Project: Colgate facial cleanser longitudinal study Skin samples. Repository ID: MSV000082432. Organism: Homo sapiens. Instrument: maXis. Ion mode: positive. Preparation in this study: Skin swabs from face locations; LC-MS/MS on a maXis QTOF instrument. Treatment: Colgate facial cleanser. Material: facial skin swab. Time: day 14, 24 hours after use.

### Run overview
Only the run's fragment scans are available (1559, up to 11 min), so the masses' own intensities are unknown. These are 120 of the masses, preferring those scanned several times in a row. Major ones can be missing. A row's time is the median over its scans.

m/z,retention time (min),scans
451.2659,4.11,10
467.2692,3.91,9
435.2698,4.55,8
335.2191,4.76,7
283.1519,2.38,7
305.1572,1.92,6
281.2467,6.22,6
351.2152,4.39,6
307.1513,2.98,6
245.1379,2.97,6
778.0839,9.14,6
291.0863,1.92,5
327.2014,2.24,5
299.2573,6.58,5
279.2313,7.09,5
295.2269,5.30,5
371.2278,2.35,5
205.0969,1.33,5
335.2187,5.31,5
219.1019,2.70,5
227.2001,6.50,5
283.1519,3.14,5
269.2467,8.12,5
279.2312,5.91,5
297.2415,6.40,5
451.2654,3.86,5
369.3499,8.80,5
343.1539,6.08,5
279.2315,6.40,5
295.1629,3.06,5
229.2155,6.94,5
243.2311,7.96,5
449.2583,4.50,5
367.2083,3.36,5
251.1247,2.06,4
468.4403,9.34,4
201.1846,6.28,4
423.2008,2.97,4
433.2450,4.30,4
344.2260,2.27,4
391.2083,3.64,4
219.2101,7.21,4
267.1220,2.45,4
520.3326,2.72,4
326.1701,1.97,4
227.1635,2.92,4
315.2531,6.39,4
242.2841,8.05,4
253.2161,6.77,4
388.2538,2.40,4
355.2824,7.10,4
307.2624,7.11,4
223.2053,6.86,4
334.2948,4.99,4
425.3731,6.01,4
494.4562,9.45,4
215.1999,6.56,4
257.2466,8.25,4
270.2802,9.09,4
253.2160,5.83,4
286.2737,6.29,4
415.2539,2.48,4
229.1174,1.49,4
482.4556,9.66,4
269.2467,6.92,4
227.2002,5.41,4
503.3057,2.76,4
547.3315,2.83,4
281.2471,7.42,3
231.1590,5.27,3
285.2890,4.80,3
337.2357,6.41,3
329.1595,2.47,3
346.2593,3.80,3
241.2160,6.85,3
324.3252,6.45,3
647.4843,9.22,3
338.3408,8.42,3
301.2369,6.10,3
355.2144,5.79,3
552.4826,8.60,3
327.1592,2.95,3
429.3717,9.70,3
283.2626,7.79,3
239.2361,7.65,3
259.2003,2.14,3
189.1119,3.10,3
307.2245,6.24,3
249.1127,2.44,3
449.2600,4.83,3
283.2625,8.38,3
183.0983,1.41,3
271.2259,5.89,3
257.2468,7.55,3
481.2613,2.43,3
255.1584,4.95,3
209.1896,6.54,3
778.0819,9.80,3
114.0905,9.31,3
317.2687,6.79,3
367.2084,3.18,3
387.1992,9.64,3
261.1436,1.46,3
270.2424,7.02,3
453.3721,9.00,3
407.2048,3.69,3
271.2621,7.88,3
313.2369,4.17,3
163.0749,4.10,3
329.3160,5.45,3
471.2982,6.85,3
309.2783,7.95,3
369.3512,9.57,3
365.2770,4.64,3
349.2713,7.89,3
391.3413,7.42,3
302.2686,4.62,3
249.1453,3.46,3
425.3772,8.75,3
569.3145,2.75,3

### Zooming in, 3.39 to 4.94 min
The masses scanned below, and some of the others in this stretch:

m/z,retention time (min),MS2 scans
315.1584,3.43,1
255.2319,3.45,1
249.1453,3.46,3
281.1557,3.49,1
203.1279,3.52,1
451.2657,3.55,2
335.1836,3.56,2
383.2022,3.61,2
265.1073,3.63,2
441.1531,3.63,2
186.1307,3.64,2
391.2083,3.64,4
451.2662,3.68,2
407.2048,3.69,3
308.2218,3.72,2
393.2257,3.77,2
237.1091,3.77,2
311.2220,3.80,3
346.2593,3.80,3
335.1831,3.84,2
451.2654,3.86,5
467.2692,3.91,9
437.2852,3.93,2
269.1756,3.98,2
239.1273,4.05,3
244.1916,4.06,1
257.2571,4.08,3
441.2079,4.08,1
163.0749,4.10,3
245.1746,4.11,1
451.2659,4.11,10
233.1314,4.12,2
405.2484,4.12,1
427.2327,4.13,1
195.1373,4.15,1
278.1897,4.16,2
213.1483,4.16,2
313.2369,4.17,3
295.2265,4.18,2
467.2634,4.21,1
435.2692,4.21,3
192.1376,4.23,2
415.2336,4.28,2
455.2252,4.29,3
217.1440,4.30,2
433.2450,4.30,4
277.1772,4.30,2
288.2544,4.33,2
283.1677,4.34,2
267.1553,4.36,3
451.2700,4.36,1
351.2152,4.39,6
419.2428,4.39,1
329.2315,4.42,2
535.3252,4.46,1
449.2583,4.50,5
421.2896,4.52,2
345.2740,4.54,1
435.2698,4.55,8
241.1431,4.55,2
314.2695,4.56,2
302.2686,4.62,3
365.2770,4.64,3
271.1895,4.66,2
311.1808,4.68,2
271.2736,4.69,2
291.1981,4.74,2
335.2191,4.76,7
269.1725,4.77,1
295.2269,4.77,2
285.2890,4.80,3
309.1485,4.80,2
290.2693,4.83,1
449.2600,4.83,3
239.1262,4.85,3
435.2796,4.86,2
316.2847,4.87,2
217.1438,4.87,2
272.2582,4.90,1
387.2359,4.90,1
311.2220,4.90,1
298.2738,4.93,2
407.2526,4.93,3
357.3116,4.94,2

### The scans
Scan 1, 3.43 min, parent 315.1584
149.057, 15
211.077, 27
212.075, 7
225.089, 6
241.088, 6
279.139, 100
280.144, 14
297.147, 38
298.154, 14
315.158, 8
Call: Likely formula C19H22O4 ([M+H]+, ion C19H23O4+).
Fragment ions:
  225.089 = C15H13O2+ (C4H10O2 lost)
  279.139 = C19H19O2+ (2 H2O lost)
  297.147 = C19H21O3+ (H2O lost)
  315.158 = C19H23O4+ precursor

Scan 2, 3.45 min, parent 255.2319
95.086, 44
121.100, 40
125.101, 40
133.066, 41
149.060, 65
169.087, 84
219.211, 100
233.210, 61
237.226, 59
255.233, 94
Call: Best ion formula, uncertain: C16H31O2+. Some main peaks are unassigned, so the spectrum may be mixed.

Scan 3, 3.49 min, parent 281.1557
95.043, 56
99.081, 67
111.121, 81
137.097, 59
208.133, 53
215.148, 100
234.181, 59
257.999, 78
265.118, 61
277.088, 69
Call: Best ion formula, uncertain: C19H21O2+. This scan alone may not settle the call. Some main peaks are unassigned, so the spectrum may be mixed.

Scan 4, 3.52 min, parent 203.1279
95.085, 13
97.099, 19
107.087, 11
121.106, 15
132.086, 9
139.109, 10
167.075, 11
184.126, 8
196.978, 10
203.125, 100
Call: Likely formula C10H18O4 ([M+H]+, ion C10H19O4+).

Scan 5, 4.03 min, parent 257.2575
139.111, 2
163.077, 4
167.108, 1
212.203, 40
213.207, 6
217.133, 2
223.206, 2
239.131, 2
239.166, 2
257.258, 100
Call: The ion is C15H33N2O+. This scan alone may not settle the call.

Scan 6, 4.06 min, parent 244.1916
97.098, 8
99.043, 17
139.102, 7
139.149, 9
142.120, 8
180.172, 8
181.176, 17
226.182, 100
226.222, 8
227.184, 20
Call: The ion is C13H26NO3+. This scan alone may not settle the call.

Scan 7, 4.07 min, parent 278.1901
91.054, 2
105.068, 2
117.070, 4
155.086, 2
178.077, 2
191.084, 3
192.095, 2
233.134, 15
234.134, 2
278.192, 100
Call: Mass differences fit C2H7N to 233.134. Low-mass fragments fit 155.086 C12H11+, 117.070 C9H9+, 91.054 C7H7+. No formula scored well. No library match.

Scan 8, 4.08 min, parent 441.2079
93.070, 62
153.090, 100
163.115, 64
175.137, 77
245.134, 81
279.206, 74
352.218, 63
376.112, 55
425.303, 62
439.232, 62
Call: The ion is C20H34NaO9+. This ion alone may not settle the call.

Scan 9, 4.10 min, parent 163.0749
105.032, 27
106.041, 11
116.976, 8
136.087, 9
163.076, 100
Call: The ion is C10H11O2+. This scan alone may not settle the call.

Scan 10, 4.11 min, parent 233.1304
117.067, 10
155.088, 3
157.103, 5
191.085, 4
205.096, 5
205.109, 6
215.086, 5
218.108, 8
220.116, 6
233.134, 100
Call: The ion is C18H17+. This scan alone may not settle the call.

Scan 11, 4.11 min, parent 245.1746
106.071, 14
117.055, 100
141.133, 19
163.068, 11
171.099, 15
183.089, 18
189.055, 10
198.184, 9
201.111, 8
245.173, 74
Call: Best ion formula, uncertain: C13H25O4+. This scan alone may not settle the call.
Fragment ions:
  117.055 = C5H9O3+
  201.111 = C10H17O4+ (C3H8 lost)
  245.173 = C13H25O4+ precursor

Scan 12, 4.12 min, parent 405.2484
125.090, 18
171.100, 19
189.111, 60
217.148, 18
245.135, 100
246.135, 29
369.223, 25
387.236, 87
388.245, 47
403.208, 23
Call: The ion is C20H37O8+. This scan alone may not settle the call. Some main peaks are unassigned, so the spectrum may be mixed.

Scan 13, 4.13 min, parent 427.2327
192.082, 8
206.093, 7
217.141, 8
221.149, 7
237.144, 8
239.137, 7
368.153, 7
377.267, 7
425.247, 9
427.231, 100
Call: Best ion formula, uncertain: C20H36NaO8+. This ion alone may not settle the call.

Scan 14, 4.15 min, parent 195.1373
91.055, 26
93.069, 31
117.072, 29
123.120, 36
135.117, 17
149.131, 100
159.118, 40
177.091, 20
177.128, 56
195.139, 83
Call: Likely formula C12H18O2 ([M+H]+, ion C12H19O2+).
Fragment ions:
  91.055 = C7H7+
  93.069 = C7H9+
  135.117 = C10H15+ (C2H4O2 lost)
  149.131 = C11H17+ (CH2O2 lost)
  177.128 = C12H17O+ (H2O lost)
  195.139 = C12H19O2+ precursor
Structure candidates for C12H18O2 [M+H]+, most likely first:
  Sedanolide, CCCCC1OC(=O)C2=CCCCC21 17%
  Cucujolide IV, CC1CCCC=CCC=CCC(=O)O1 9%
  CCC=CCC1CCC2OC(=O)CC12 7%
  5-pentyl-3-prop-2-ynyloxolan-2-one, C#CCC1CC(CCCCC)OC1=O 4%
  not listed 63%

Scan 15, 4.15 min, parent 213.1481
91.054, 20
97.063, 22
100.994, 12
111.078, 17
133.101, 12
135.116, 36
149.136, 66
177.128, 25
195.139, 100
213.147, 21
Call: Likely formula C12H20O3 ([M+H]+, ion C12H21O3+).

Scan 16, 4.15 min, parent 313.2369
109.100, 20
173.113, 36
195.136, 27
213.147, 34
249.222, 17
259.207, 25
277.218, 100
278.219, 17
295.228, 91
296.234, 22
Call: Likely formula C18H32O4 ([M+H]+, ion C18H33O4+).
Fragment ions:
  109.100 = C8H13+
  195.136 = C12H19O2+
  213.147 = C12H21O3+
  249.222 = C17H29O+ (CH2O2 + H2O lost)
  259.207 = C18H27O+ (3 H2O lost)
  277.218 = C18H29O2+ (2 H2O lost)
  295.228 = C18H31O3+ (H2O lost)

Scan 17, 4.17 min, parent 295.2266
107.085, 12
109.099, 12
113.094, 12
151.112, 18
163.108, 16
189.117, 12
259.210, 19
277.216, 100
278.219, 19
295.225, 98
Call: Likely formula C18H30O3 ([M+H]+, ion C18H31O3+).
Fragment ions:
  107.085 = C8H11+
  151.112 = C10H15O+
  277.216 = C18H29O2+ (H2O lost)
  295.225 = C18H31O3+ precursor

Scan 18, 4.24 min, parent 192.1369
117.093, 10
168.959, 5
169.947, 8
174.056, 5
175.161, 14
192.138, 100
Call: Best ion formula, uncertain: C12H18NO+. This scan alone may not settle the call.

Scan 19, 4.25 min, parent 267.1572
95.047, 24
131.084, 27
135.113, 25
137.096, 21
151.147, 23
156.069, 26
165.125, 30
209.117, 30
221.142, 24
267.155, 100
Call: Low-mass fragments fit 151.147 C11H19+. Tentative formulas, best first: C15H23O4+, score 0.12. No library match.

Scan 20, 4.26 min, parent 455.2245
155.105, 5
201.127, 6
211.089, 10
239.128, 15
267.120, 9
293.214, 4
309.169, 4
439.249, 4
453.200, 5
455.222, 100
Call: Best ion formula, uncertain: C21H36NaO9+. This ion alone may not settle the call.

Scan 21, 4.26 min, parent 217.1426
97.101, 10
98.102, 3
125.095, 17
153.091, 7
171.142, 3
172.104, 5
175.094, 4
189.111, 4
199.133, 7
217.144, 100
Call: Tentatively azelaic acid monoethyl ester, CCOC(=O)CCCCCCCC(=O)O (C11H20O4, [M+H]+).
Fragment ions:
  97.101 = C7H13+
  125.095 = C8H13O+ (C3H8O3 lost)
  153.091 = C9H13O2+
  189.111 = C9H17O4+ (C2H4 lost)
  199.133 = C11H19O3+ (H2O lost)
  217.144 = C11H21O4+ precursor
Structure candidates for C11H20O4 [M+H]+, most likely first:
  azelaic acid monoethyl ester, CCOC(=O)CCCCCCCC(=O)O 67%
  not listed 33%

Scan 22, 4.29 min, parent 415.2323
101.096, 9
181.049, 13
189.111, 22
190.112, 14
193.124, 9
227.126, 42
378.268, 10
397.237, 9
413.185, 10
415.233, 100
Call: The ion is C21H35O8+. This ion alone may not settle the call.

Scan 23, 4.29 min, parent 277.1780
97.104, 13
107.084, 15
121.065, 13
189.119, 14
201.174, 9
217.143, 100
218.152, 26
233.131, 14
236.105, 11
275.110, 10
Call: Best ion formula, uncertain: C17H25O3+. This scan alone may not settle the call. Some main peaks are unassigned, so the spectrum may be mixed.

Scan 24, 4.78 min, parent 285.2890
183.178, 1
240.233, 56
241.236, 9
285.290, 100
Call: Likely N-[3-(Dimethylamino)propyl]dodecanamide, CCCCCCCCCCCC(=O)NCCCN(C)C or a close isomer (C17H36N2O, [M+H]+).
Fragment ions:
  240.233 = C15H30NO+ (C2H7N lost)
  285.290 = C17H37N2O+ precursor

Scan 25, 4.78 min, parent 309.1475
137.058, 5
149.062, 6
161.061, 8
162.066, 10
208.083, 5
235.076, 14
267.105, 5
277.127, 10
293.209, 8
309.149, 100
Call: Best ion formula, uncertain: C20H21O3+.

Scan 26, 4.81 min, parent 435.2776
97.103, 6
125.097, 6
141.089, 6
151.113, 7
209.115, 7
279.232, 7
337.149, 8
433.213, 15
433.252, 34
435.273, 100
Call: Low-mass fragments fit 125.097 C8H13O+. No formula scored well. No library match.

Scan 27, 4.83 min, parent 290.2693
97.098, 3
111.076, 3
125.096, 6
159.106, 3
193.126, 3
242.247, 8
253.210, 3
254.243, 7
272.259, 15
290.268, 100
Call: Best ion formula, uncertain: C16H36NO3+.

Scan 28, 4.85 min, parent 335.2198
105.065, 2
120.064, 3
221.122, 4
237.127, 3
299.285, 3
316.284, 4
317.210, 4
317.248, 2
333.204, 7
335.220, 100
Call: Best ion formula, uncertain: C18H32NaO4+. This scan alone may not settle the call.

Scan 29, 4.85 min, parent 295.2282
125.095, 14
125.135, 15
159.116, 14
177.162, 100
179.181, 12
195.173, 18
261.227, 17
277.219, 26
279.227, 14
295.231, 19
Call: The ion is C18H31O3+. This scan alone may not settle the call.
Fragment ions:
  125.095 = C8H13O+
  159.116 = C12H15+
  177.162 = C13H21+
  195.173 = C13H23O+

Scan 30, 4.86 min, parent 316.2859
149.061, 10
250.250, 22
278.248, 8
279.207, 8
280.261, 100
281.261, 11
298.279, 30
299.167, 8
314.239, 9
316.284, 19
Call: Likely formula C18H37NO3 ([M+H]+, ion C18H38NO3+).
Fragment ions:
  250.250 = C17H32N+
  280.261 = C18H34NO+ (2 H2O lost)
  316.284 = C18H38NO3+ precursor

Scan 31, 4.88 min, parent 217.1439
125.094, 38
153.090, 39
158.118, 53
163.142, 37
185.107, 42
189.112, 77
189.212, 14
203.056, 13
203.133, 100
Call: Mass differences fit C2H4 to 189.112. Low-mass fragments fit 158.118 C8H16NO2+. No formula scored well. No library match.

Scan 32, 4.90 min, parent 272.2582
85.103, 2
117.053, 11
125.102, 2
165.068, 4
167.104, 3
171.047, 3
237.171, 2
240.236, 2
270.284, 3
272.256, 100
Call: Best ion formula, uncertain: C16H34NO2+.

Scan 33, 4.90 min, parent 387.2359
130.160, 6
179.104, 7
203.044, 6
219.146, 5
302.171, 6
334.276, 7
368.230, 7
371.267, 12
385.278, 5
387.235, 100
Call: The ion is C18H36NaO7+. This ion alone may not settle the call.

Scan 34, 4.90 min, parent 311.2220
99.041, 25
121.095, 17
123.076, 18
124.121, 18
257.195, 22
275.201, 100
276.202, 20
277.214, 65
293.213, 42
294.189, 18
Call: Likely formula C18H30O4 ([M+H]+, ion C18H31O4+). Some main peaks are unassigned, so the spectrum may be mixed.

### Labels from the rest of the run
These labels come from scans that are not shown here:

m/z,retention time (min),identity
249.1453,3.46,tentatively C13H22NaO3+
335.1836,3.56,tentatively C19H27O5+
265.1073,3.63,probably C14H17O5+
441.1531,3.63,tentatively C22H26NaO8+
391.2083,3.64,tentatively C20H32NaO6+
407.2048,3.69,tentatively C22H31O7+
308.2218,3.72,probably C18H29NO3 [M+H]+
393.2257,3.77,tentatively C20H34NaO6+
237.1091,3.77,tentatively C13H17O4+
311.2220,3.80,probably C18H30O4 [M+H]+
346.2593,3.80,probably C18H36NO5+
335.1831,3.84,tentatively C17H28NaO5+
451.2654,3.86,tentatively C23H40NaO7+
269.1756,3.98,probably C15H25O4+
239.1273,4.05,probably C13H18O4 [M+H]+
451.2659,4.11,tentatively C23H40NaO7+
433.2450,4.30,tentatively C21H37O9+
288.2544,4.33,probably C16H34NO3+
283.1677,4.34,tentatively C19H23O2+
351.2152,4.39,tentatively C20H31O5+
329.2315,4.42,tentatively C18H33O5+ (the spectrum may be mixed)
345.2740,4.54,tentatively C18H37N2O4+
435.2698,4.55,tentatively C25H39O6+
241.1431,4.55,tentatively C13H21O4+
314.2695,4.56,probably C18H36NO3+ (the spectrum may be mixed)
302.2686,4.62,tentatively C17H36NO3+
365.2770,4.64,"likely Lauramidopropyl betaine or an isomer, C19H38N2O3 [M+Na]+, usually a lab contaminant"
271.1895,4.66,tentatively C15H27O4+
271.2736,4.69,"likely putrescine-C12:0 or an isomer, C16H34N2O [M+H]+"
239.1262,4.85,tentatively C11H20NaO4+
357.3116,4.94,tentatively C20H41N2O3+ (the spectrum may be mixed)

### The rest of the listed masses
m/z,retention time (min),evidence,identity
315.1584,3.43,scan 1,probably C19H22O4 [M+H]+
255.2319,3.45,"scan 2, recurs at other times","tentatively C16H31O2+ (the spectrum may be mixed) (perhaps background, or a peak's tail)"
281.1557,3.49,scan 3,tentatively C19H21O2+ (the spectrum may be mixed)
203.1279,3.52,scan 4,probably C10H18O4 [M+H]+
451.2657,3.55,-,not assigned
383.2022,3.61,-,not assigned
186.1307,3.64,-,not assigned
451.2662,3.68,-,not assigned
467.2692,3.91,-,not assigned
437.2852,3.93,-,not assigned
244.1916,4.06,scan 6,probably C13H26NO3+
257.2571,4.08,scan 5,probably C15H33N2O+
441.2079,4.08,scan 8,probably C20H34NaO9+
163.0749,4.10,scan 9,probably C10H11O2+
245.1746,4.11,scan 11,tentatively C13H25O4+
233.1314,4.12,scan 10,probably C18H17+
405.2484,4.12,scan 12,probably C20H37O8+ (the spectrum may be mixed)
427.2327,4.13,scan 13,tentatively C20H36NaO8+
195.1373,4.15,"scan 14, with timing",probably [M+H-H2O]+ of the molecule that gives 213.1483 (C12H20O3)
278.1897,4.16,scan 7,not assigned
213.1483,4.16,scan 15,probably C12H20O3 [M+H]+
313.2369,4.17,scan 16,probably C18H32O4 [M+H]+
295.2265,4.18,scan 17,probably C18H30O3 [M+H]+
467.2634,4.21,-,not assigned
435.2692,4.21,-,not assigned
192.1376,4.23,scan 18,tentatively C12H18NO+
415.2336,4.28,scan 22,probably C21H35O8+
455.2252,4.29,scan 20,tentatively C21H36NaO9+
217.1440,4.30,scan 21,"tentatively azelaic acid monoethyl ester, C11H20O4 [M+H]+"
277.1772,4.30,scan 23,tentatively C17H25O3+ (the spectrum may be mixed)
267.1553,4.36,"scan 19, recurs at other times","not assigned (perhaps background, or a peak's tail)"
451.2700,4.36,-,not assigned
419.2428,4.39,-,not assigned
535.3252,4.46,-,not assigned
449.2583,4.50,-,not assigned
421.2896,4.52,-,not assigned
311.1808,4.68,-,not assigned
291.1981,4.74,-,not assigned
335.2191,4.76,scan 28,tentatively C18H32NaO4+
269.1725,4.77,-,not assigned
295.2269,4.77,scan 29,probably C18H31O3+
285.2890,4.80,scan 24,"likely N-[3-(Dimethylamino)propyl]dodecanamide or an isomer, C17H36N2O [M+H]+, usually a lab contaminant"
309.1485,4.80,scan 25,tentatively C20H21O3+
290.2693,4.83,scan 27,tentatively C16H36NO3+
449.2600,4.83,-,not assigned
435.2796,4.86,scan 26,not assigned
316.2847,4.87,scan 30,probably C18H37NO3 [M+H]+
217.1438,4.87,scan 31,not assigned
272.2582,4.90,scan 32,tentatively C16H34NO2+
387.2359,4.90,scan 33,probably C18H36NaO7+
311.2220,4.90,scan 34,probably C18H30O4 [M+H]+ (the spectrum may be mixed)
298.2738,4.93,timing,probably [M+H-H2O]+ of the molecule that gives 316.2847 (C18H37NO3)
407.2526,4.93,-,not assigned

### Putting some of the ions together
- At 4.16 min, 2 masses probably come from one molecule, C12H20O3: 213.1483 [M+H]+ and 195.1373 [M+H-H2O]+.
- At 4.87 min, 2 masses probably come from one molecule, C18H37NO3: 316.2847 [M+H]+ and 298.2738 [M+H-H2O]+.